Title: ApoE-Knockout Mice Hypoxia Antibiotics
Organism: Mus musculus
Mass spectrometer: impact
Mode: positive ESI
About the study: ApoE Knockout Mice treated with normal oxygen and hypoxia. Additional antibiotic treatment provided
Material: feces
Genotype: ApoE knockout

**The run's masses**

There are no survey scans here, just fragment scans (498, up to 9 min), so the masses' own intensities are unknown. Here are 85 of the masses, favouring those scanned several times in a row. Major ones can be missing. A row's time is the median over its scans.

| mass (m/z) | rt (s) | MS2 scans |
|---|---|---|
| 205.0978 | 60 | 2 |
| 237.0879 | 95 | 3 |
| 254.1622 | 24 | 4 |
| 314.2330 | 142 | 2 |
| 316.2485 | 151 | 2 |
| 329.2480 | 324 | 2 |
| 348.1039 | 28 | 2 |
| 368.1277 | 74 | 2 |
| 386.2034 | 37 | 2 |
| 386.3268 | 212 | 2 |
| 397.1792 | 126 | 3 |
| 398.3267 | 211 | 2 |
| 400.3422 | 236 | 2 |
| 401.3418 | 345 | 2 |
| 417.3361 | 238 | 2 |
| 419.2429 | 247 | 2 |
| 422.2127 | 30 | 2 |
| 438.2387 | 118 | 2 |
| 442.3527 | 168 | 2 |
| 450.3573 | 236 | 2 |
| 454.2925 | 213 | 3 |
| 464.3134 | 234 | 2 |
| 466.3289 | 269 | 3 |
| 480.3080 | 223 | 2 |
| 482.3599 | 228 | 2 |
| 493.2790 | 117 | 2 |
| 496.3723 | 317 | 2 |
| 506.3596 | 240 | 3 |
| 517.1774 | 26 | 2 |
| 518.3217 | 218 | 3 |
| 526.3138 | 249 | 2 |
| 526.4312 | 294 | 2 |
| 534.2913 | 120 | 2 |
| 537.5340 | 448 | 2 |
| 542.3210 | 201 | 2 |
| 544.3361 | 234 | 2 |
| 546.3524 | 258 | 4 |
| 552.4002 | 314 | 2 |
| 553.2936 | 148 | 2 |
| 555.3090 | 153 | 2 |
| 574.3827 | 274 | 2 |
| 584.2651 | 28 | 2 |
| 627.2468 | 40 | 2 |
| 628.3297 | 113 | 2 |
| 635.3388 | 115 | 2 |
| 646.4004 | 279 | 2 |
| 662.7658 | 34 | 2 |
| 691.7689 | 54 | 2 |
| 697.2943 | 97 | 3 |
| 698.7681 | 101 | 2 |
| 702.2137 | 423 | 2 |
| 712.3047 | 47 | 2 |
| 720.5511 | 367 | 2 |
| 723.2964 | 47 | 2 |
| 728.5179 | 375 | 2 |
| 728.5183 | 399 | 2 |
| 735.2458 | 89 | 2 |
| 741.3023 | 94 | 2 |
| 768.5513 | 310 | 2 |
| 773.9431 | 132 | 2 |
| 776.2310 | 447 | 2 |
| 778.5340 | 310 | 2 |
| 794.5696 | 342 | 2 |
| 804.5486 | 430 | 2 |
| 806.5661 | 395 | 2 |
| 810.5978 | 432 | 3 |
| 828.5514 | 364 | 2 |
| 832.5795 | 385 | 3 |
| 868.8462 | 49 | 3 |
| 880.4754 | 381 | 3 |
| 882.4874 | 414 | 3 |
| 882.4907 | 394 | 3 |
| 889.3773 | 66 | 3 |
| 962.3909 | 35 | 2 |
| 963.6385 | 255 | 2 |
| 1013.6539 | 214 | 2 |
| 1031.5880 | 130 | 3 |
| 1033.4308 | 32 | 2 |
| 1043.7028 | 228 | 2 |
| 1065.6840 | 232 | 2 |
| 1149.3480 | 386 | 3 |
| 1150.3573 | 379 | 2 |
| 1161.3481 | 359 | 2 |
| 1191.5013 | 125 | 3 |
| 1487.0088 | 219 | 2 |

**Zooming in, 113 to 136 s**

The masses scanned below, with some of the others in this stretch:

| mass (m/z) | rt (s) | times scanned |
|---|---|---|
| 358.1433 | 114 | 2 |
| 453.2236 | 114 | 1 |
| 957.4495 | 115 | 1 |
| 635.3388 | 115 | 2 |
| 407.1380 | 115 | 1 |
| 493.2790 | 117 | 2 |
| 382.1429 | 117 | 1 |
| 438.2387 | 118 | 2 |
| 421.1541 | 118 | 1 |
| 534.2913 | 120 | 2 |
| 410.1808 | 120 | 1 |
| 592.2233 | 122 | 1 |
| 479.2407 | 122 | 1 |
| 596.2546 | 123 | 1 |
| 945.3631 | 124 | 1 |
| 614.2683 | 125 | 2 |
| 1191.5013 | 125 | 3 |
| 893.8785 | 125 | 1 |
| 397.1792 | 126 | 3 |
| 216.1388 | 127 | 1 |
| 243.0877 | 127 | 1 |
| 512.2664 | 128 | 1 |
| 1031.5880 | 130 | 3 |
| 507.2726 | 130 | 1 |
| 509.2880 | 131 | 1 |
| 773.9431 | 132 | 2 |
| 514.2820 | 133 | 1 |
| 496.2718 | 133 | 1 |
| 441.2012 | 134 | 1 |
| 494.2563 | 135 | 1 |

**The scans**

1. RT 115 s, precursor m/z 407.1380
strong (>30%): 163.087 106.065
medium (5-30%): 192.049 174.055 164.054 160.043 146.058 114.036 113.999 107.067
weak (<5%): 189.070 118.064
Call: Tentatively CNC(=O)NC(C(=O)NC1C(=O)N2C1SC(C)(C)C2C(=O)O)c1ccccc1 or a related isomer (C18H22N4O5S, [M+H]+). Class: Peptidomimetics.
Peak formulas, by exact mass:
m/z 106.065 C7H8N+
m/z 160.043 C6H10NO2S+
m/z 163.087 C9H11N2O+
m/z 174.055 C10H8NO2+
m/z 189.070 C15H9+

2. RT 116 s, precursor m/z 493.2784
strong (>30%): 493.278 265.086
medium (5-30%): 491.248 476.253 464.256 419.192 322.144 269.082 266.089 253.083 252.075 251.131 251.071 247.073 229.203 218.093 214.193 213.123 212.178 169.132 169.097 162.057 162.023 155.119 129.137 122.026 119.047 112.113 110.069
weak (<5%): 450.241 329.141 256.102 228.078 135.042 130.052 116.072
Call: Ion C28H37N4O4+, likely [M+H]+ of C28H36N4O4; structure open.
Possible structures for C28H36N4O4 [M+H]+ (probability):
O=C1C2c3cc(ccc3OC2c2ccc(O)cc2)C2CC(O)=NCCCN1CCCCNCCCN2 (27%)
O=C1CC2NCCCNCCCCN(CCCN1)C(=O)C=Cc1ccc(O)c(c1)Oc1ccc2cc1 (15%)
O=C1CC2NCCCNCCCCN(CCCN1)C(=O)C1c3c(cccc32)OC1c1ccc(O)cc1 (14%)
not listed (44%)
Peak formulas, by exact mass:
m/z 112.113 C7H14N+
m/z 119.047 C6H5N3+•
m/z 155.119 C8H15N2O+
m/z 169.097 C8H13N2O2+
m/z 213.123 C10H17N2O3+
m/z 218.093 C11H12N3O2+
m/z 229.203 C11H25N4O+
m/z 247.073 C12H11N2O4+
m/z 251.071 C16H11O3+
m/z 253.083 C14H11N3O2+•
m/z 265.086 C17H13O3+
m/z 322.144 C20H20NO3+
m/z 450.241 C26H32N3O4+
m/z 464.256 C27H34N3O4+
m/z 476.253 C28H34N3O4+
m/z 493.278 C28H37N4O4+ precursor

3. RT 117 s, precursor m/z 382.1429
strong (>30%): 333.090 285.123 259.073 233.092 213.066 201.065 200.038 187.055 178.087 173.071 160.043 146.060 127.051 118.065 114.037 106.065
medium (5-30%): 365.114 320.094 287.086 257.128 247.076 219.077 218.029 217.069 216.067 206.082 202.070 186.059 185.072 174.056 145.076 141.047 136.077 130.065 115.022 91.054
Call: Ion C17H24N3O5S+, likely [M+H]+ of C17H23N3O5S; structure open. Class: Carboxylic acids and derivatives. A better scan would help confirm this.
Peak formulas, by exact mass:
m/z 91.054 C7H7+
m/z 106.065 C7H8N+
m/z 114.037 C5H8NS+
m/z 115.022 C5H7OS+
m/z 118.065 C8H8N+
m/z 127.051 C5H7N2O2+
m/z 130.065 C9H8N+
m/z 141.047 C6H9N2S+
m/z 145.076 C9H9N2+
m/z 146.060 C9H8NO+
m/z 160.043 C6H10NO2S+
m/z 173.071 C10H9N2O+
m/z 178.087 C10H12NO2+
m/z 186.059 C8H12NO2S+
m/z 200.038 C8H10NO3S+
m/z 201.065 C11H9N2O2+
m/z 206.082 C11H12NO3+
m/z 213.066 C12H9N2O2+
m/z 216.067 C15H8N2+•
m/z 217.069 C13H13OS+
m/z 219.077 C11H11N2O3+
m/z 233.092 C12H13N2O3+
m/z 247.076 C12H13N3OS+•
m/z 257.128 C15H17N2O2+
m/z 259.073 C10H15N2O4S+
m/z 285.123 C16H17N2O3+
m/z 287.086 C15H15N2O2S+
m/z 320.094 C16H18NO4S+
m/z 333.090 C16H17N2O4S+

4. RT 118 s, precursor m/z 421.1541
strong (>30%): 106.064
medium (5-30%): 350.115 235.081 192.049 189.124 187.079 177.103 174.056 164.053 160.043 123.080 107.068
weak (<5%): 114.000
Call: Tentatively CC(N)C(=O)NC(C(=O)NC1C(=O)N2C1SC(C)(C)C2C(=O)O)c1ccccc1 or a related isomer (C19H24N4O5S, [M+H]+). Class: Peptidomimetics.
Peak formulas, by exact mass:
m/z 106.064 C7H8N+
m/z 114.000 C4H4NOS+
m/z 123.080 C8H11O+
m/z 160.043 C6H10NO2S+
m/z 164.053 C9H10NS+
m/z 177.103 C10H13N2O+
m/z 187.079 C9H15O2S+
m/z 189.124 C8H17N2O3+

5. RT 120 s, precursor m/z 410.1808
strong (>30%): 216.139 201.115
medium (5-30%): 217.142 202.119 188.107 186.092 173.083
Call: Ion formula probably C20H28NO8+. A better scan would help confirm this.
Peak formulas, by exact mass:
m/z 186.092 C12H12NO+
m/z 188.107 C12H14NO+
m/z 201.115 C13H15NO+•
m/z 216.139 C14H18NO+

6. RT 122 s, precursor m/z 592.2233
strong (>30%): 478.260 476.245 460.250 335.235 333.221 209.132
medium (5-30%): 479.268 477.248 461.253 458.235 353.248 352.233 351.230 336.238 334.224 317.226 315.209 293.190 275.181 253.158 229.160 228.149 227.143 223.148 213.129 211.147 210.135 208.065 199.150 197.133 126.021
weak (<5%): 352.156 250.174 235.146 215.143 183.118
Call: Ion formula probably C26H42NO10S2+. Class: Steroids and steroid derivatives. A better scan would help confirm this.
Peak formulas, by exact mass:
m/z 126.021 C2H8NO3S+
m/z 183.118 C14H15+
m/z 197.133 C15H17+
m/z 208.065 C7H14NO4S+
m/z 209.132 C16H17+
m/z 215.143 C15H19O+
m/z 223.148 C17H19+
m/z 227.143 C16H19O+
m/z 229.160 C16H21O+
m/z 253.158 C18H21O+
m/z 275.181 C18H27S+
m/z 293.190 C21H25O+
m/z 315.209 C24H27+
m/z 317.226 C24H29+
m/z 333.221 C24H29O+
m/z 335.235 C24H31O+
m/z 351.230 C24H31O2+
m/z 352.156 C18H26NO4S+
m/z 353.248 C24H33O2+
m/z 460.250 C23H40O7S+•
m/z 476.245 C23H40O8S+•

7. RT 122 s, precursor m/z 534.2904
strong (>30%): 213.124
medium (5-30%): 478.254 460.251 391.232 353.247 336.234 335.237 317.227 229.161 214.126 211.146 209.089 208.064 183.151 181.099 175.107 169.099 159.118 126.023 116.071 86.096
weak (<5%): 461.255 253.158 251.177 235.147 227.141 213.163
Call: Ion C26H40N5O7+, likely [M+H]+ of C26H39N5O7; structure open.
Possible structures for C26H39N5O7 [M+H]+ (probability):
CC(C)CC(NC(=O)C1CCCN1C(=O)C1CCC(=O)N1)C(=O)N1CCCC1C(=O)N1CCCC1C(=O)O (in silico) (7%)
CCC(C)C(NC(=O)C1CCCN1C(=O)C1CCC(=O)N1)C(=O)N1CCCC1C(=O)N1CCCC1C(=O)O (in silico) (5%)
not listed (88%)
Peak formulas, by exact mass:
m/z 86.096 C5H12N+
m/z 116.071 C5H10NO2+
m/z 159.118 C12H15+
m/z 175.107 C7H15N2O3+
m/z 213.124 C10H17N2O3+
m/z 213.163 C16H21+
m/z 235.147 C18H19+
m/z 336.234 C23H30NO+
m/z 391.232 C20H31N4O4+
m/z 478.254 C24H36N3O7+

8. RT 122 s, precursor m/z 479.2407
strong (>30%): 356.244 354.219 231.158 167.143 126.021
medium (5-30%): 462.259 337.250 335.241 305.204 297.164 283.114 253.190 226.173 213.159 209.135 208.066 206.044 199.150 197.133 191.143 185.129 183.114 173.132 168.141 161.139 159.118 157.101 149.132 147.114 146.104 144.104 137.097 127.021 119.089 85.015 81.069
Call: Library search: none. No formula scored well. By mass alone: 173.132 C13H17+, 161.139 C6H17N4O+, 159.118 C12H15+, 157.101 C12H13+, 149.132 C11H17+, 137.097 C9H13O+, 81.069 C6H9+.

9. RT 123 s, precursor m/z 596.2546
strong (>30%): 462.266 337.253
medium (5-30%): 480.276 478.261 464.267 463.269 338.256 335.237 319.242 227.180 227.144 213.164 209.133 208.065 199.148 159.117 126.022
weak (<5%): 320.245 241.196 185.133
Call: Tentatively 3-Sulfocholyltaurine, CC(CCC(=O)NCCS(=O)(=O)O)C1CCC2C3C(O)CC4CC(OS(=O)(=O)O)CCC4(C)C3CC(O)C12C or a related isomer (C26H45NO10S2, [M+H]+). Class: Steroids and steroid derivatives.
Possible structures for C26H45NO10S2 [M+H]+ (probability):
3-Sulfocholyltaurine, CC(CCC(=O)NCCS(=O)(=O)O)C1CCC2C3C(O)CC4CC(OS(=O)(=O)O)CCC4(C)C3CC(O)C12C (40%)
CC(CCC(=O)NCCS(=O)(=O)O)C1CCC2C3C(OS(=O)(=O)O)CC4CC(O)CCC4(C)C3CC(O)C12C (13%)
CC(CCC(=O)NCCS(=O)(=O)O)C1CCC2C3C(OS(=O)(=O)O)C(O)C4CC(O)CCC4(C)C3CCC12C (6%)
not listed (41%)
Peak formulas, by exact mass:
m/z 126.022 C2H8NO3S+
m/z 159.117 C12H15+
m/z 185.133 C14H17+
m/z 199.148 C15H19+
m/z 208.065 C7H14NO4S+
m/z 209.133 C16H17+
m/z 213.164 C16H21+
m/z 227.144 C16H19O+
m/z 227.180 C17H23+
m/z 241.196 C18H25+
m/z 319.242 C24H31+
m/z 335.237 C24H31O+
m/z 337.253 C24H33O+
m/z 464.267 C22H42NO7S+

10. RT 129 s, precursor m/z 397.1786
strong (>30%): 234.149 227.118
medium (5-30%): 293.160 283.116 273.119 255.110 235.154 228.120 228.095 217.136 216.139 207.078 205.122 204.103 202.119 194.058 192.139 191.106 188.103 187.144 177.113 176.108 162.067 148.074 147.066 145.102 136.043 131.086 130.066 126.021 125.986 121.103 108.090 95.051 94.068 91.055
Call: Ion C19H29N2O5S+, likely [M+H]+ of C19H28N2O5S; structure open. A better scan would help confirm this.
Peak formulas, by exact mass:
m/z 91.055 C7H7+
m/z 125.986 CH4NO4S+
m/z 130.066 C9H8N+
m/z 131.086 C10H11+
m/z 136.043 C4H10NO2S+
m/z 145.102 C11H13+
m/z 187.144 C9H19N2O2+
m/z 191.106 C12H15O2+
m/z 192.139 C12H18NO+
m/z 204.103 C12H14NO2+
m/z 205.122 C13H17O2+
m/z 216.139 C14H18NO+
m/z 217.136 C10H21N2OS+
m/z 227.118 C14H15N2O+
m/z 234.149 C14H20NO2+
m/z 255.110 C12H17NO5+•
m/z 283.116 C18H19OS+

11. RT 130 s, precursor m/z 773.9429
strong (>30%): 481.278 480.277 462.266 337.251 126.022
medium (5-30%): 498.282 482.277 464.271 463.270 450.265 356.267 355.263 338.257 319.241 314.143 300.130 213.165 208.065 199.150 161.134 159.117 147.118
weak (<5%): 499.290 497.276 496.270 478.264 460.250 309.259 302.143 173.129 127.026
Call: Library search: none. No formula scored well. By mass alone: 159.117 C12H15+, 147.118 C11H15+.

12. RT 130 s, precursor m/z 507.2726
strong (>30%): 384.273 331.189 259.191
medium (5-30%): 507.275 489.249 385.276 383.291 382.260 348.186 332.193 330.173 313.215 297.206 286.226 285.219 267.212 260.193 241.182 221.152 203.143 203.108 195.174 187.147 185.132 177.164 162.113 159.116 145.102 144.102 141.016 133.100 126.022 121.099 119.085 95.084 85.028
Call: Ion C23H43N2O8S+, likely [M+H]+ of C23H42N2O8S; structure open. A better scan would help confirm this.
Peak formulas, by exact mass:
m/z 85.028 C4H5O2+
m/z 119.085 C9H11+
m/z 126.022 C2H8NO3S+
m/z 144.102 C7H14NO2+
m/z 145.102 C11H13+
m/z 162.113 C7H16NO3+
m/z 177.164 C13H21+
m/z 185.132 C14H17+
m/z 187.147 C14H19+
m/z 195.174 C13H23O+
m/z 203.108 C13H15O2+
m/z 203.143 C14H19O+
m/z 221.152 C14H21O2+
m/z 259.191 C14H27O4+
m/z 285.219 C15H29N2O3+
m/z 297.206 C17H29O4+
m/z 313.215 C21H29O2+
m/z 330.173 C16H28NO4S+
m/z 331.189 C20H27O4+
m/z 348.186 C16H30NO5S+
m/z 383.291 C21H39N2O4+
m/z 384.273 C21H38NO5+
m/z 507.275 C23H43N2O8S+ precursor

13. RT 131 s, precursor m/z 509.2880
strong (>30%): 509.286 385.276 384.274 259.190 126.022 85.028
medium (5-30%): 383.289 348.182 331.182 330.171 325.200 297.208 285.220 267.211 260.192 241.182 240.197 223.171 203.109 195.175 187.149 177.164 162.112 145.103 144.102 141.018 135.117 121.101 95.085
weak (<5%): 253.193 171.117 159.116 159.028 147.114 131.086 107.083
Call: Ion C23H45N2O8S+, likely [M+H]+ of C23H44N2O8S; structure open.
Possible structures for C23H44N2O8S [M+H]+ (probability):
C[N+](C)(C)CC(CC(=O)[O-])OC(=O)CCCCCCCCCCCCC(=O)NCCS(=O)(=O)O (in silico) (22%)
not listed (78%)
Peak formulas, by exact mass:
m/z 85.028 C4H5O2+
m/z 95.085 C7H11+
m/z 121.101 C9H13+
m/z 126.022 C2H8NO3S+
m/z 131.086 C10H11+
m/z 135.117 C10H15+
m/z 141.018 C6H5O4+
m/z 144.102 C7H14NO2+
m/z 159.028 C6H7O5+
m/z 159.116 C12H15+
m/z 162.112 C7H16NO3+
m/z 171.117 C13H15+
m/z 177.164 C13H21+
m/z 195.175 C13H23O+
m/z 203.109 C10H19O2S+
m/z 223.171 C14H23O2+
m/z 240.197 C14H26NO2+
m/z 241.182 C17H23N+•
m/z 259.190 C14H27O4+
m/z 267.211 C20H27+
m/z 285.220 C20H29O+
m/z 297.208 C20H27NO+•
m/z 325.200 C18H29O5+
m/z 330.171 C16H28NO4S+
m/z 348.182 C16H30NO5S+
m/z 383.289 C21H39N2O4+
m/z 384.274 C21H38NO5+
m/z 509.286 C23H45N2O8S+ precursor

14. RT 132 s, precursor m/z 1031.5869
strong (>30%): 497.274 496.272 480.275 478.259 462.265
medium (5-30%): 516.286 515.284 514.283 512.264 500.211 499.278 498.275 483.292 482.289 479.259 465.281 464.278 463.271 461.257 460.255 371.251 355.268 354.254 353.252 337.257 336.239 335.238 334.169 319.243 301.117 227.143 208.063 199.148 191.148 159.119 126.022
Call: Ion formula probably C52H91N2O14S2+.
Peak formulas, by exact mass:
m/z 126.022 C2H8NO3S+
m/z 159.119 C9H19S+
m/z 199.148 C15H19+
m/z 208.063 C7H14NO4S+
m/z 227.143 C16H19O+
m/z 301.117 C16H17N2O4+
m/z 334.169 C15H28NO5S+
m/z 355.268 C21H39O2S+
m/z 371.251 C23H35N2S+

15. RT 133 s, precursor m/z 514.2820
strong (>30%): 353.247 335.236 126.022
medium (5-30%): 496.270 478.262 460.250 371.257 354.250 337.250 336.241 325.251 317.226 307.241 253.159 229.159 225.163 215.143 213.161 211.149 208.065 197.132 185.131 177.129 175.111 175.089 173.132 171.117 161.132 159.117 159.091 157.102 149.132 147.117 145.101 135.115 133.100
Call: [M+H]+ of C26H43NO7S; best candidate, uncertain: 7-oxo-taurodeoxycholate, CC(CCC(=O)NCCS(=O)(=O)O)C1CCC2C3C(=O)CC4CC(O)CCC4(C)C3CC(O)C12C. Class: Steroids and steroid derivatives.
Possible structures for C26H43NO7S [M+H]+ (probability):
7-oxo-taurodeoxycholate, CC(CCC(=O)NCCS(=O)(=O)O)C1CCC2C3C(=O)CC4CC(O)CCC4(C)C3CC(O)C12C (64%)
not listed (36%)
Peak formulas, by exact mass:
m/z 126.022 C2H8NO3S+
m/z 145.101 C11H13+
m/z 147.117 C11H15+
m/z 149.132 C11H17+
m/z 157.102 C12H13+
m/z 159.117 C12H15+
m/z 161.132 C12H17+
m/z 171.117 C13H15+
m/z 173.132 C13H17+
m/z 175.111 C12H15O+
m/z 185.131 C14H17+
m/z 197.132 C15H17+
m/z 208.065 C7H14NO4S+
m/z 211.149 C16H19+
m/z 215.143 C15H19O+
m/z 225.163 C17H21+
m/z 229.159 C16H21O+
m/z 253.159 C18H21O+
m/z 307.241 C23H31+
m/z 317.226 C24H29+
m/z 325.251 C23H33O+
m/z 335.236 C24H31O+
m/z 353.247 C24H33O2+
m/z 371.257 C24H35O3+
m/z 460.250 C26H38NO4S+
m/z 478.262 C26H40NO5S+
m/z 496.270 C26H42NO6S+

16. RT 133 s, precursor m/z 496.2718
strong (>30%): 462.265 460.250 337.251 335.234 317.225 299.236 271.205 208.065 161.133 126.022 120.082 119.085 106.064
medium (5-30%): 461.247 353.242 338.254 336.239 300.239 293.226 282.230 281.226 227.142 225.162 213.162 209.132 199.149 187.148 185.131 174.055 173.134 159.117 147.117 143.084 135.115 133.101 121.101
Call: Comes out with scan 15, and the two masses fit one molecule, C26H43NO7S, as [M+H]+ there and [M+H-H2O]+ here. So this ion is probably C26H42NO6S+.
Peak formulas, by exact mass:
m/z 106.064 C7H8N+
m/z 119.085 C9H11+
m/z 121.101 C9H13+
m/z 126.022 C2H8NO3S+
m/z 133.101 C10H13+
m/z 147.117 C11H15+
m/z 159.117 C12H15+
m/z 161.133 C12H17+
m/z 174.055 C10H8NO2+
m/z 187.148 C14H19+
m/z 199.149 C15H19+
m/z 208.065 C7H14NO4S+
m/z 209.132 C16H17+
m/z 227.142 C16H19O+
m/z 271.205 C19H27O+
m/z 281.226 C21H29+
m/z 293.226 C22H29+
m/z 299.236 C21H31O+
m/z 317.225 C24H29+
m/z 336.239 C16H34NO6+
m/z 337.251 C24H33O+
m/z 338.254 C16H36NO6+
m/z 460.250 C26H38NO4S+

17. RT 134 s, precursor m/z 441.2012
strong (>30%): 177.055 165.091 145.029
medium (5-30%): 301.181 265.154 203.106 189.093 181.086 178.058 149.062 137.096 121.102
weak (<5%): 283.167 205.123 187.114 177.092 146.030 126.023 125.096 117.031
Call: Ion C24H29N2O6+, likely [M+H]+ of C24H28N2O6; structure open. Class: Cinnamic acids and derivatives.
Possible structures for C24H28N2O6 [M+H]+ (probability):
Diferuloyl putrescine, COc1cc(C=CC(=O)NCCCCNC(=O)C=Cc2ccc(O)c(OC)c2)ccc1O (21%)
COc1cc(C=CC(=O)N(CCCCN)C(=O)C=Cc2ccc(O)c(OC)c2)ccc1O (3%)
not listed (76%)
Peak formulas, by exact mass:
m/z 121.102 C9H13+
m/z 125.096 C8H13O+
m/z 137.096 C9H13O+
m/z 145.029 C9H5O2+
m/z 165.091 C10H13O2+
m/z 177.055 C10H9O3+
m/z 177.092 C11H13O2+
m/z 181.086 C10H13O3+
m/z 203.106 C13H15O2+
m/z 205.123 C13H17O2+
m/z 265.154 C14H21N2O3+
m/z 283.167 C14H23N2O4+
m/z 301.181 C19H25O3+

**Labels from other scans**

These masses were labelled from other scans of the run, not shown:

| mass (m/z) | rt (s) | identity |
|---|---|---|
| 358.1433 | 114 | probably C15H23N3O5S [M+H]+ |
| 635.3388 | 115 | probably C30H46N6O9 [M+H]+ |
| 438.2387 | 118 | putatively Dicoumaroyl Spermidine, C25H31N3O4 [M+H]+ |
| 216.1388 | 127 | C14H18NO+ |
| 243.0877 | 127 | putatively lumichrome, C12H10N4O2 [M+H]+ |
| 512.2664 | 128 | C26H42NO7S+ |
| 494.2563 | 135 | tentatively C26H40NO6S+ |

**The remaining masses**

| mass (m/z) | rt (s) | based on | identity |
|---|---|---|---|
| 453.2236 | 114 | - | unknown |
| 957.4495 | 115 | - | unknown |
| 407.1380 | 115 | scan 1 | tentatively CNC(=O)NC(C(=O)NC1C(=O)N2C1SC(C)(C)C2C(=O)O)c1ccccc1 or an isomer, C18H22N4O5S [M+H]+ |
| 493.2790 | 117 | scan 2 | probably C28H36N4O4 [M+H]+ |
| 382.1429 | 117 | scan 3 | probably C17H23N3O5S [M+H]+ |
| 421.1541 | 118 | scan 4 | tentatively CC(N)C(=O)NC(C(=O)NC1C(=O)N2C1SC(C)(C)C2C(=O)O)c1ccccc1 or an isomer, C19H24N4O5S [M+H]+ |
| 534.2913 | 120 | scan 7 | probably C26H39N5O7 [M+H]+ |
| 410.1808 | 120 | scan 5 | tentatively C20H28NO8+ |
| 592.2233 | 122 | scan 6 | tentatively C26H42NO10S2+ |
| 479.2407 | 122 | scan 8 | unknown |
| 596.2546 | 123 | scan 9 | tentatively 3-Sulfocholyltaurine or an isomer, C26H45NO10S2 [M+H]+ |
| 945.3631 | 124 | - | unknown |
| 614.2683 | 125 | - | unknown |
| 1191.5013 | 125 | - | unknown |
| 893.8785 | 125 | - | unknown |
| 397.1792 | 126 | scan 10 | probably C19H28N2O5S [M+H]+ |
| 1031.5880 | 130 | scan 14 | tentatively C52H91N2O14S2+ |
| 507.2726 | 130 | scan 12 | probably C23H42N2O8S [M+H]+ |
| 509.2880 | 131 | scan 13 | probably C23H44N2O8S [M+H]+ |
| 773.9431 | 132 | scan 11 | unknown |
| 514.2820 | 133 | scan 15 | tentatively 7-oxo-taurodeoxycholate, C26H43NO7S [M+H]+ |
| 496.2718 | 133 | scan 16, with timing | probably [M+H-H2O]+ of the molecule that gives 514.2820 (tentatively 7-oxo-taurodeoxycholate) |
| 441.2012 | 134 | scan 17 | probably C24H28N2O6 [M+H]+ |

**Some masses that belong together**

- At 133 s, 2 masses probably come from one molecule, tentatively 7-oxo-taurodeoxycholate (C26H43NO7S): 514.2820 [M+H]+ and 496.2718 [M+H-H2O]+.